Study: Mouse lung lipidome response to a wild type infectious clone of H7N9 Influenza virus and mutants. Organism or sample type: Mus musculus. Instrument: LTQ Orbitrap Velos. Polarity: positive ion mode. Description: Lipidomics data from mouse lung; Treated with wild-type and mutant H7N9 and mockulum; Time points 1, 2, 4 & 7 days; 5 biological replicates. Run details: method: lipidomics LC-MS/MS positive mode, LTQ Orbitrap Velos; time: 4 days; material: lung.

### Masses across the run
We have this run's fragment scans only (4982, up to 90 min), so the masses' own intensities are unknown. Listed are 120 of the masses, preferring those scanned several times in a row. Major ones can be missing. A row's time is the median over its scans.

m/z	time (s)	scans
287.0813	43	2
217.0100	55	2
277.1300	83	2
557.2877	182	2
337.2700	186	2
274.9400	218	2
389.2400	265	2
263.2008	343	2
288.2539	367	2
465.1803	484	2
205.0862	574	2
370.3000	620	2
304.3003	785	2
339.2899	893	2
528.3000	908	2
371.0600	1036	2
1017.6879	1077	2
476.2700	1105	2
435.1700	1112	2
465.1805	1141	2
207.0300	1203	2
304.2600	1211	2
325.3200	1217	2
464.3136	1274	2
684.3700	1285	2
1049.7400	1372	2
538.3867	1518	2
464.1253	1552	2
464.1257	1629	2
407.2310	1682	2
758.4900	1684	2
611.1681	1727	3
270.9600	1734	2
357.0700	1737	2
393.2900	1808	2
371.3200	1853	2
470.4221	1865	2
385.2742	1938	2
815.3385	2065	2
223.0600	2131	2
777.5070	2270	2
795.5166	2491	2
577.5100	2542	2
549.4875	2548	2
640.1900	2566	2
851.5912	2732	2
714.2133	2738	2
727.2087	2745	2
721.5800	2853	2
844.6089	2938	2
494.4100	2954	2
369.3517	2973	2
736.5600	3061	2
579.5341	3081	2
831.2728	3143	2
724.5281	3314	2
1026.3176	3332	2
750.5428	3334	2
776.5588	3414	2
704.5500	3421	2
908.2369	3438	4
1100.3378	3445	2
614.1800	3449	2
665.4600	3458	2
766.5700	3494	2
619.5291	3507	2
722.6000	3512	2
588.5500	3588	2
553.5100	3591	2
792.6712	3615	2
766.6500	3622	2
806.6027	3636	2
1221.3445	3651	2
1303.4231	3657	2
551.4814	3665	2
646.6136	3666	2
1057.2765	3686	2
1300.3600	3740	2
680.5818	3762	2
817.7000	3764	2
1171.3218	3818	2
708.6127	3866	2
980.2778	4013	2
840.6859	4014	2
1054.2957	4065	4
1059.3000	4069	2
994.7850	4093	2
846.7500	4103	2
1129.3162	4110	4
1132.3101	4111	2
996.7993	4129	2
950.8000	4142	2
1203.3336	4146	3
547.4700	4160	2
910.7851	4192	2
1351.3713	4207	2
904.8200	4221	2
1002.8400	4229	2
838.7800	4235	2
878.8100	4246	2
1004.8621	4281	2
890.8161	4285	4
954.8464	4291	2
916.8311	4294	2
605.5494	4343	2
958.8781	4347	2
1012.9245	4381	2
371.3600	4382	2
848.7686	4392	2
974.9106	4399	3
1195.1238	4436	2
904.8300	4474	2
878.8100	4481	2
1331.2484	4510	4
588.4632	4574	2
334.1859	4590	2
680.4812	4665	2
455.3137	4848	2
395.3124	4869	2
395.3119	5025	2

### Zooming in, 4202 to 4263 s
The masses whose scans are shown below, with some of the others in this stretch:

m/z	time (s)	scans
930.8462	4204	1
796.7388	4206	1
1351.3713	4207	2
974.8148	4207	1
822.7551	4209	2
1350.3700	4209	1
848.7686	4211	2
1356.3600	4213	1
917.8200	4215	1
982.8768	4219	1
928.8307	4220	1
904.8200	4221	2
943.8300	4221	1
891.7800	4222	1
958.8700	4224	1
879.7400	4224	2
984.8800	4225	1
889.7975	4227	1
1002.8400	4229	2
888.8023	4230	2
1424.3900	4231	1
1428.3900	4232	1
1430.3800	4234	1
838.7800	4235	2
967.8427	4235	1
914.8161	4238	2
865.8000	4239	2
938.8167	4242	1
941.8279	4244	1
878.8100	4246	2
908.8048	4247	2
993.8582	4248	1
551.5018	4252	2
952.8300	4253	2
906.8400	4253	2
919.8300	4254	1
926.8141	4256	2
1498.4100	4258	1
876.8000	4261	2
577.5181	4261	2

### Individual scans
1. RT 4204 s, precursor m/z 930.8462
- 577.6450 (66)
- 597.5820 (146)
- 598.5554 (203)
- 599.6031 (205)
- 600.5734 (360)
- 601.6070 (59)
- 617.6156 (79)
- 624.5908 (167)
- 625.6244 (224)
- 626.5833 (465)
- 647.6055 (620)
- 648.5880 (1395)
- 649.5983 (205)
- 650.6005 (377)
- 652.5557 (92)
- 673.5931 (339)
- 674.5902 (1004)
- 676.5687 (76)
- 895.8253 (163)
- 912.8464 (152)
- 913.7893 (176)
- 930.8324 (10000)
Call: Best ion formula, uncertain: C59H112NO6+.

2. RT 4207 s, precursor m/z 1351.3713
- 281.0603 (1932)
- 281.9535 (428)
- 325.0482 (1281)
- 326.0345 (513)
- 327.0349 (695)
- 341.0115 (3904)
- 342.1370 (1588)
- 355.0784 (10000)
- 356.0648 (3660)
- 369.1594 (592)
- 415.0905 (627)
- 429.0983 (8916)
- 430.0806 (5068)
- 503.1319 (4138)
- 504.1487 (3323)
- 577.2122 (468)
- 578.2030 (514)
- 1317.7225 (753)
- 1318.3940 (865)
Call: Likely siloxane background ion. This scan alone may not settle the call.

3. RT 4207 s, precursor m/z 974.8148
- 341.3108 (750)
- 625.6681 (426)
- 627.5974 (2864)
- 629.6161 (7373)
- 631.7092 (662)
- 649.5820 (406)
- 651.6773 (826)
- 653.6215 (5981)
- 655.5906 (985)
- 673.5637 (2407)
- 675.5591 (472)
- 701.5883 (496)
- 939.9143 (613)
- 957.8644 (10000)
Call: Best ion formula, uncertain: C63H108NO6+.

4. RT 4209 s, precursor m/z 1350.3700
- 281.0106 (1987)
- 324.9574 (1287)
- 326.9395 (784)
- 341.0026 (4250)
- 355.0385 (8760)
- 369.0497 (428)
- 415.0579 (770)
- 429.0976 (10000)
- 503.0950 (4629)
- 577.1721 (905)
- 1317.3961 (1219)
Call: Likely siloxane background ion. This scan alone may not settle the call.

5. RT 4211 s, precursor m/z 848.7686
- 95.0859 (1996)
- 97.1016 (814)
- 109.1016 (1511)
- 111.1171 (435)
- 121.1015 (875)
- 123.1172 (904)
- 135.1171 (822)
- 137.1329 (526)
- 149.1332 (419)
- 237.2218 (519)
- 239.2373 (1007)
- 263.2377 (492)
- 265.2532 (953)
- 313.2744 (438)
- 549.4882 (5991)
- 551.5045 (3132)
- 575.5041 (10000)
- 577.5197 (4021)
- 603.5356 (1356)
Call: Level 3: TG 50:2 | C53H98O6 | [M+NH4]+.
Annotated peaks: 95.0859 C7H11+ | 97.1016 C7H13+ | 109.1016 C8H13+ | 111.1171 C8H15+ | 121.1015 C9H13+ | 123.1172 C9H15+ | 135.1171 C10H15+ | 137.1329 C10H17+ | 149.1332 C11H17+ | 237.2218 C16H29O+ | 239.2373 C16H31O+ | 263.2377 C18H31O+ | 265.2532 C18H33O+ | 313.2744 C19H37O3+ | 549.4882 C35H65O4+ | 551.5045 C35H67O4+ | 575.5041 C37H67O4+ | 577.5197 C37H69O4+ | 603.5356 C39H71O4+

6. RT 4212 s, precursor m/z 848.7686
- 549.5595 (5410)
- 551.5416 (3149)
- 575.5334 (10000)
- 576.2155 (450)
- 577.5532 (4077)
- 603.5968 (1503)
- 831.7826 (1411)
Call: Best ion formula, uncertain: C53H102NO6+.

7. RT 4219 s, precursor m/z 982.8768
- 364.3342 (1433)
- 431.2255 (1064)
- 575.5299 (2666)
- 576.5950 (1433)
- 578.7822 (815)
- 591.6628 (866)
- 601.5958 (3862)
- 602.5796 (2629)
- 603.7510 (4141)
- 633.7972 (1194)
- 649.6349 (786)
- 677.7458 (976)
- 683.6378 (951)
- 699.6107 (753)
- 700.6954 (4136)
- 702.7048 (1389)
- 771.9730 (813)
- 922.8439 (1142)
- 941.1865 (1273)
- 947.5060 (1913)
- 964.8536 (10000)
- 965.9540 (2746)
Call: Best ion formula, uncertain: C63H116NO6+.

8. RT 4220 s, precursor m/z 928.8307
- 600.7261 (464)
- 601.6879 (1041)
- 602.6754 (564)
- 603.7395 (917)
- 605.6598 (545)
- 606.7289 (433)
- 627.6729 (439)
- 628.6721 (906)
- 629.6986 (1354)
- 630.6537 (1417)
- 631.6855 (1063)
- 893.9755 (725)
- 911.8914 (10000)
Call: Best ion formula, uncertain: C59H110NO6+. Some main peaks are unassigned, so the spectrum may be mixed.

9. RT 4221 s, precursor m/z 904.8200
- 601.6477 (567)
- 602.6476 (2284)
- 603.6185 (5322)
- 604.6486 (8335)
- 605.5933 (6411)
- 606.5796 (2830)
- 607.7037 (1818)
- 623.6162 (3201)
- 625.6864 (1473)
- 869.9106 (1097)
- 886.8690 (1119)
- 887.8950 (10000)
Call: Best ion formula, uncertain: C57H108NO6+. The selected precursor is its M+2 isotope peak.

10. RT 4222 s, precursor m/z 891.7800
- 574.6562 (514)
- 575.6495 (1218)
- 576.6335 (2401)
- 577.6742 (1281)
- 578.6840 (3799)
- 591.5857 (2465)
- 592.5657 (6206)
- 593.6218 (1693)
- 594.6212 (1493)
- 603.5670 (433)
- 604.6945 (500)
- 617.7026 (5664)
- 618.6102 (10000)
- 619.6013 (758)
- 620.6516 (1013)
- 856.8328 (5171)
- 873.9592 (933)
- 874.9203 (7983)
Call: Best ion formula, uncertain: C59H103O5+.

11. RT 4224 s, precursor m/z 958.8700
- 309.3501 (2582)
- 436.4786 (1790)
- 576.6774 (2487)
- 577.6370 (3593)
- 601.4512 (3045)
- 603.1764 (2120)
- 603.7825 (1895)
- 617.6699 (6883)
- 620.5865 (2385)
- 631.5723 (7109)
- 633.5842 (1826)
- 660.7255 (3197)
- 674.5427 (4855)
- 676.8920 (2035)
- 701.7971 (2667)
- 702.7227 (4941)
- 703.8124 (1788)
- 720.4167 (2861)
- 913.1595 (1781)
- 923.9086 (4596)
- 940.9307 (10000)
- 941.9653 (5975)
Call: Best ion formula, uncertain: C61H114NO6+. The selected precursor is its M+2 isotope peak.

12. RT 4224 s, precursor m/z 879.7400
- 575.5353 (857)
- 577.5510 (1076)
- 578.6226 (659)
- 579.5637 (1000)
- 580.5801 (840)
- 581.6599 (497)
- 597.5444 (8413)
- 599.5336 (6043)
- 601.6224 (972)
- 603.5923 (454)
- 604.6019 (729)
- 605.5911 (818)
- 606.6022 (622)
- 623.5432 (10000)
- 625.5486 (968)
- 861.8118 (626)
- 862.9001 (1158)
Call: Best ion formula, uncertain: C57H99O6+.
Annotated peaks: 597.5444 C37H73O5+ | 623.5432 C42H71O3+

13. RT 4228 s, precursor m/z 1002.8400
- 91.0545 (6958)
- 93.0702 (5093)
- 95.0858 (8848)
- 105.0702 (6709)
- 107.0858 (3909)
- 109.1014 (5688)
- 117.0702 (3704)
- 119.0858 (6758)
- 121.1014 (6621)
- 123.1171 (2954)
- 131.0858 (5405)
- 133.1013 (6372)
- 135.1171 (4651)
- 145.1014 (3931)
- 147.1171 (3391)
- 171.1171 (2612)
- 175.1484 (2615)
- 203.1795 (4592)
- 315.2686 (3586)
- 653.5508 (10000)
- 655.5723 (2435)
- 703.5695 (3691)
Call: Best ion formula, uncertain: C65H110NO6+. The selected precursor is its M+2 isotope peak.

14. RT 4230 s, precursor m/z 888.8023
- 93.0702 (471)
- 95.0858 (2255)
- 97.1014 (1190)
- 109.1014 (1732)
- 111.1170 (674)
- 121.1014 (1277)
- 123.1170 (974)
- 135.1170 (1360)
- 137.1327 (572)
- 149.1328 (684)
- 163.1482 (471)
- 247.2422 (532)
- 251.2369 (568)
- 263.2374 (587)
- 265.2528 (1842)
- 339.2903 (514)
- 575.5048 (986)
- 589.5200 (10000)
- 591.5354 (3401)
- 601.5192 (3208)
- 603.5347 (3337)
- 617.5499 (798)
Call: triacylglycerol; TG 53:3; C56H102O6; [M+NH4]+.
Annotated peaks: 93.0702 C7H9+ | 95.0858 C7H11+ | 97.1014 C7H13+ | 109.1014 C8H13+ | 111.1170 C8H15+ | 121.1014 C9H13+ | 123.1170 C9H15+ | 135.1170 C10H15+ | 137.1327 C10H17+ | 149.1328 C11H17+ | 163.1482 C12H19+ | 247.2422 C18H31+ | 251.2369 C17H31O+ | 263.2374 C18H31O+ | 265.2528 C18H33O+ | 339.2903 C21H39O3+ | 575.5048 C37H67O4+ | 589.5200 C38H69O4+ | 591.5354 C38H71O4+ | 601.5192 C39H69O4+ | 603.5347 C39H71O4+ | 617.5499 C40H73O4+

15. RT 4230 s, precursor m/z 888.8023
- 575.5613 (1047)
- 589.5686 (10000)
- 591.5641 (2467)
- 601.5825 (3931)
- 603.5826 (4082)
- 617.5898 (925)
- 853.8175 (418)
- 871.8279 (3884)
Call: Best ion formula, uncertain: C56H106NO6+. This scan alone may not settle the call.

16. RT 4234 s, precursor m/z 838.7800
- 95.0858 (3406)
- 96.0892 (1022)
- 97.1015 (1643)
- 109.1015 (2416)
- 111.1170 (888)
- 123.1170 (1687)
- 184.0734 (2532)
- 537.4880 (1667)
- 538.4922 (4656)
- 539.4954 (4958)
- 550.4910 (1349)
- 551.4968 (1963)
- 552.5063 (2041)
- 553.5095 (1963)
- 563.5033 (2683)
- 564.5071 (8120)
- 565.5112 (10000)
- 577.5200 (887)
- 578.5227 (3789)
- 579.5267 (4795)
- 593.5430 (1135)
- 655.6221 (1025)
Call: Fragments with one fitting formula: 123.1170 C9H15+, 111.1170 C8H15+, 109.1015 C8H13+, 97.1015 C7H13+, 95.0858 C7H11+.

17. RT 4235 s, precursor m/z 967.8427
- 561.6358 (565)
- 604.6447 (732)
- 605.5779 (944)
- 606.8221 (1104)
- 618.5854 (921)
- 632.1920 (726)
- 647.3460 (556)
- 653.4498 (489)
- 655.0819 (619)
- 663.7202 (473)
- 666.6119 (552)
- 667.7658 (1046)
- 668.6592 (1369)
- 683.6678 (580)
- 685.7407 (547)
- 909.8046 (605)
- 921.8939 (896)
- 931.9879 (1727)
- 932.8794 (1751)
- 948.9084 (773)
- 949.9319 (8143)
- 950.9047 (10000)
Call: Best ion formula, uncertain: C61H111N2O6+. This ion alone may not settle the call. Some main peaks are unassigned, so the spectrum may be mixed.

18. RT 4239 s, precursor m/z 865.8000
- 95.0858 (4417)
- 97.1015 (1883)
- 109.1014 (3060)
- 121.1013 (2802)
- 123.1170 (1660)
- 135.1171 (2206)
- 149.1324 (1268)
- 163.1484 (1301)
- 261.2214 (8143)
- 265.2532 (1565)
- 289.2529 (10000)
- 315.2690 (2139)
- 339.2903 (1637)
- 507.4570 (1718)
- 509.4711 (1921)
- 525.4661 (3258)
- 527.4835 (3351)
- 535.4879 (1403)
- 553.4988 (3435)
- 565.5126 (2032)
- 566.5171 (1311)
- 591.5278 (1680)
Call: Fragments with one fitting formula: 163.1484 C12H19+, 149.1324 C11H17+, 135.1171 C10H15+, 123.1170 C9H15+, 121.1013 C9H13+, 109.1014 C8H13+, 97.1015 C7H13+, 95.0858 C7H11+.

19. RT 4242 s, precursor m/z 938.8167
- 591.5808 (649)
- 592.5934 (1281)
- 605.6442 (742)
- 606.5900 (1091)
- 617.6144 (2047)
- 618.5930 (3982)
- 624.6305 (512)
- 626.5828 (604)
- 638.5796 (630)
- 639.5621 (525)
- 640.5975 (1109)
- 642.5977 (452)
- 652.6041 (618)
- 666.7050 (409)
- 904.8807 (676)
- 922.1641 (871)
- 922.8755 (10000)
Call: Best ion formula, uncertain: C60H108NO6+. Some main peaks are unassigned, so the spectrum may be mixed.

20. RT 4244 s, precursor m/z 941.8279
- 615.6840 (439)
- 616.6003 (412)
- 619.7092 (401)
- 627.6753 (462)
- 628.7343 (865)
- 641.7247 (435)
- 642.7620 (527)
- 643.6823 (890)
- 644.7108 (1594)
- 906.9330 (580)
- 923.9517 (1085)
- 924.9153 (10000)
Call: Best ion formula, uncertain: C59H109N2O6+. This ion alone may not settle the call. Some main peaks are unassigned, so the spectrum may be mixed.

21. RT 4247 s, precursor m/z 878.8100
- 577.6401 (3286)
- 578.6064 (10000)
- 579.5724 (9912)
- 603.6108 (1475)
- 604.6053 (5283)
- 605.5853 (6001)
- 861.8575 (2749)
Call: Best ion formula, uncertain: C55H106NO6+. The selected precursor is its M+2 isotope peak.

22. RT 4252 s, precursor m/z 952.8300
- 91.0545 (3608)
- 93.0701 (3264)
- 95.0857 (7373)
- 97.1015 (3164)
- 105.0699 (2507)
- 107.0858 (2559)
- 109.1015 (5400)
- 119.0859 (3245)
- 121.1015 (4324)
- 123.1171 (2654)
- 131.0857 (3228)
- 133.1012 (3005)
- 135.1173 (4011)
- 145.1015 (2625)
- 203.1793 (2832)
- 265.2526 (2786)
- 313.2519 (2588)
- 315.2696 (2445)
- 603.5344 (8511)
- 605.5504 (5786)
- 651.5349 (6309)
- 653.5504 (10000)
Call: Lipid: TG 58:6 (C61H106O6, [M+NH4]+). Only the total of carbons and double bonds is known.
Annotated peaks: 91.0545 C7H7+ | 93.0701 C7H9+ | 95.0857 C7H11+ | 97.1015 C7H13+ | 105.0699 C8H9+ | 107.0858 C8H11+ | 109.1015 C8H13+ | 119.0859 C9H11+ | 121.1015 C9H13+ | 123.1171 C9H15+ | 131.0857 C10H11+ | 133.1012 C10H13+ | 135.1173 C10H15+ | 145.1015 C11H13+ | 203.1793 C15H23+ | 265.2526 C18H33O+ | 313.2519 C22H33O+ | 315.2696 C22H35O+ | 603.5344 C39H71O4+ | 605.5504 C39H73O4+ | 651.5349 C43H71O4+ | 653.5504 C43H73O4+

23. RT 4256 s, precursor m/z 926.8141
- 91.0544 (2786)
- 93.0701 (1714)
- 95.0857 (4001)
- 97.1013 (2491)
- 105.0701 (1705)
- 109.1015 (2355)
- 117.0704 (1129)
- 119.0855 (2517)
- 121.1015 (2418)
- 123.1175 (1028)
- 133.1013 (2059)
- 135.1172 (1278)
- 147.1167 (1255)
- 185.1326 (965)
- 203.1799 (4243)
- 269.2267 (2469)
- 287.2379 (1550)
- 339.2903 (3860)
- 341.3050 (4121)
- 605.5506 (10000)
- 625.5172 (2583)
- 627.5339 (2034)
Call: triacylglycerol; TG 56:5; C59H104O6; [M+NH4]+.
Annotated peaks: 91.0544 C7H7+ | 93.0701 C7H9+ | 95.0857 C7H11+ | 97.1013 C7H13+ | 105.0701 C8H9+ | 109.1015 C8H13+ | 117.0704 C9H9+ | 119.0855 C9H11+ | 121.1015 C9H13+ | 123.1175 C9H15+ | 133.1013 C10H13+ | 135.1172 C10H15+ | 147.1167 C11H15+ | 185.1326 C14H17+ | 203.1799 C15H23+ | 269.2267 C20H29+ | 287.2379 C20H31O+ | 339.2903 C21H39O3+ | 341.3050 C21H41O3+ | 605.5506 C39H73O4+ | 625.5172 C41H69O4+ | 627.5339 C41H71O4+

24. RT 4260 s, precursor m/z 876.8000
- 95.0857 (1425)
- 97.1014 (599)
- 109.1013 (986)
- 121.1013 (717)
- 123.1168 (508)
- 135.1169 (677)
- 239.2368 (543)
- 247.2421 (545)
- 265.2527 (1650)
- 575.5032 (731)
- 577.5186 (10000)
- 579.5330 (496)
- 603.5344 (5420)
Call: Level 3: TG 52:2 | C55H102O6 | [M+NH4]+.
Annotated peaks: 95.0857 C7H11+ | 97.1014 C7H13+ | 109.1013 C8H13+ | 121.1013 C9H13+ | 123.1168 C9H15+ | 135.1169 C10H15+ | 239.2368 C16H31O+ | 247.2421 C18H31+ | 265.2527 C18H33O+ | 575.5032 C37H67O4+ | 577.5186 C37H69O4+ | 579.5330 C37H71O4+ | 603.5344 C39H71O4+

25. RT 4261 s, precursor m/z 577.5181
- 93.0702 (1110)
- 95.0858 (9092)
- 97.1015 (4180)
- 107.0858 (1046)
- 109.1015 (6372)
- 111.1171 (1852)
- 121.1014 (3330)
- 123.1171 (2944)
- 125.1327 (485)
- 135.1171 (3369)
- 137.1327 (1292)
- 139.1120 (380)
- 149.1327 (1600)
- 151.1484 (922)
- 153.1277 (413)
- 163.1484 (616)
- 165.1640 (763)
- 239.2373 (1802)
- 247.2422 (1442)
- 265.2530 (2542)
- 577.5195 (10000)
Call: The ion is C37H69O4+.
Annotated peaks: 93.0702 C7H9+ | 95.0858 C7H11+ | 97.1015 C7H13+ | 107.0858 C8H11+ | 109.1015 C8H13+ | 111.1171 C8H15+ | 121.1014 C9H13+ | 123.1171 C9H15+ | 125.1327 C9H17+ | 135.1171 C10H15+ | 137.1327 C10H17+ | 139.1120 C9H15O+ | 149.1327 C11H17+ | 151.1484 C11H19+ | 153.1277 C10H17O+ | 163.1484 C12H19+ | 165.1640 C12H21+ | 239.2373 C16H31O+ | 247.2422 C18H31+ | 265.2530 C18H33O+ | 577.5195 C37H69O4+ precursor

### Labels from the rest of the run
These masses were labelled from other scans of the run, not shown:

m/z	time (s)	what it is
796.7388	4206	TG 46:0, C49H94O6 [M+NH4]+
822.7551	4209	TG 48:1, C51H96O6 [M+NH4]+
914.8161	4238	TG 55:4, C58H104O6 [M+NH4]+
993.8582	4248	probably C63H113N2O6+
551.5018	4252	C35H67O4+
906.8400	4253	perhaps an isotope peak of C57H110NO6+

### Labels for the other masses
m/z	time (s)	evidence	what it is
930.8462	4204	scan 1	tentatively C59H112NO6+
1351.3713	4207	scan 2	probably a siloxane background ion
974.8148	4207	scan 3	tentatively C63H108NO6+
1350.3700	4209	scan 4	probably a siloxane background ion
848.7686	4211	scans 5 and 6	TG 50:2, C53H98O6 [M+NH4]+
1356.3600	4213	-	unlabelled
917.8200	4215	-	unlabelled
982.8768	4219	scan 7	tentatively C63H116NO6+
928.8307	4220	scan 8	tentatively C59H110NO6+ (the spectrum may be mixed)
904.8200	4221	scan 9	perhaps an isotope peak of C57H108NO6+
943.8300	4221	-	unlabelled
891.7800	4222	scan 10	tentatively C59H103O5+
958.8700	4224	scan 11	perhaps an isotope peak of C61H114NO6+
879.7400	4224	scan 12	tentatively C57H99O6+
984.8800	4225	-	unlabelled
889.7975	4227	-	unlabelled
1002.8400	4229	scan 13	perhaps an isotope peak of C65H110NO6+
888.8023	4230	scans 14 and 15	TG 53:3, C56H102O6 [M+NH4]+
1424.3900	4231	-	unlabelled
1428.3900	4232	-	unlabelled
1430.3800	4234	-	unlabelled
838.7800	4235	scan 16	unlabelled
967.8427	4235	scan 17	tentatively C61H111N2O6+ (the spectrum may be mixed)
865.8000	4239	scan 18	unlabelled
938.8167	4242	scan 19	tentatively C60H108NO6+ (the spectrum may be mixed)
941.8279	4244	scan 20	tentatively C59H109N2O6+ (the spectrum may be mixed)
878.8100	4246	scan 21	perhaps an isotope peak of C55H106NO6+
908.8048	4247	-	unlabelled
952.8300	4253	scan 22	TG 58:6, C61H106O6 [M+NH4]+
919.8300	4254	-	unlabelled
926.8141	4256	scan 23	TG 56:5, C59H104O6 [M+NH4]+
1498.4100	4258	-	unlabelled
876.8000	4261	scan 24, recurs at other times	TG 52:2, C55H102O6 [M+NH4]+ (perhaps background, or a peak's tail)
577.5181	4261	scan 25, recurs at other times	C37H69O4+ (perhaps background, or a peak's tail)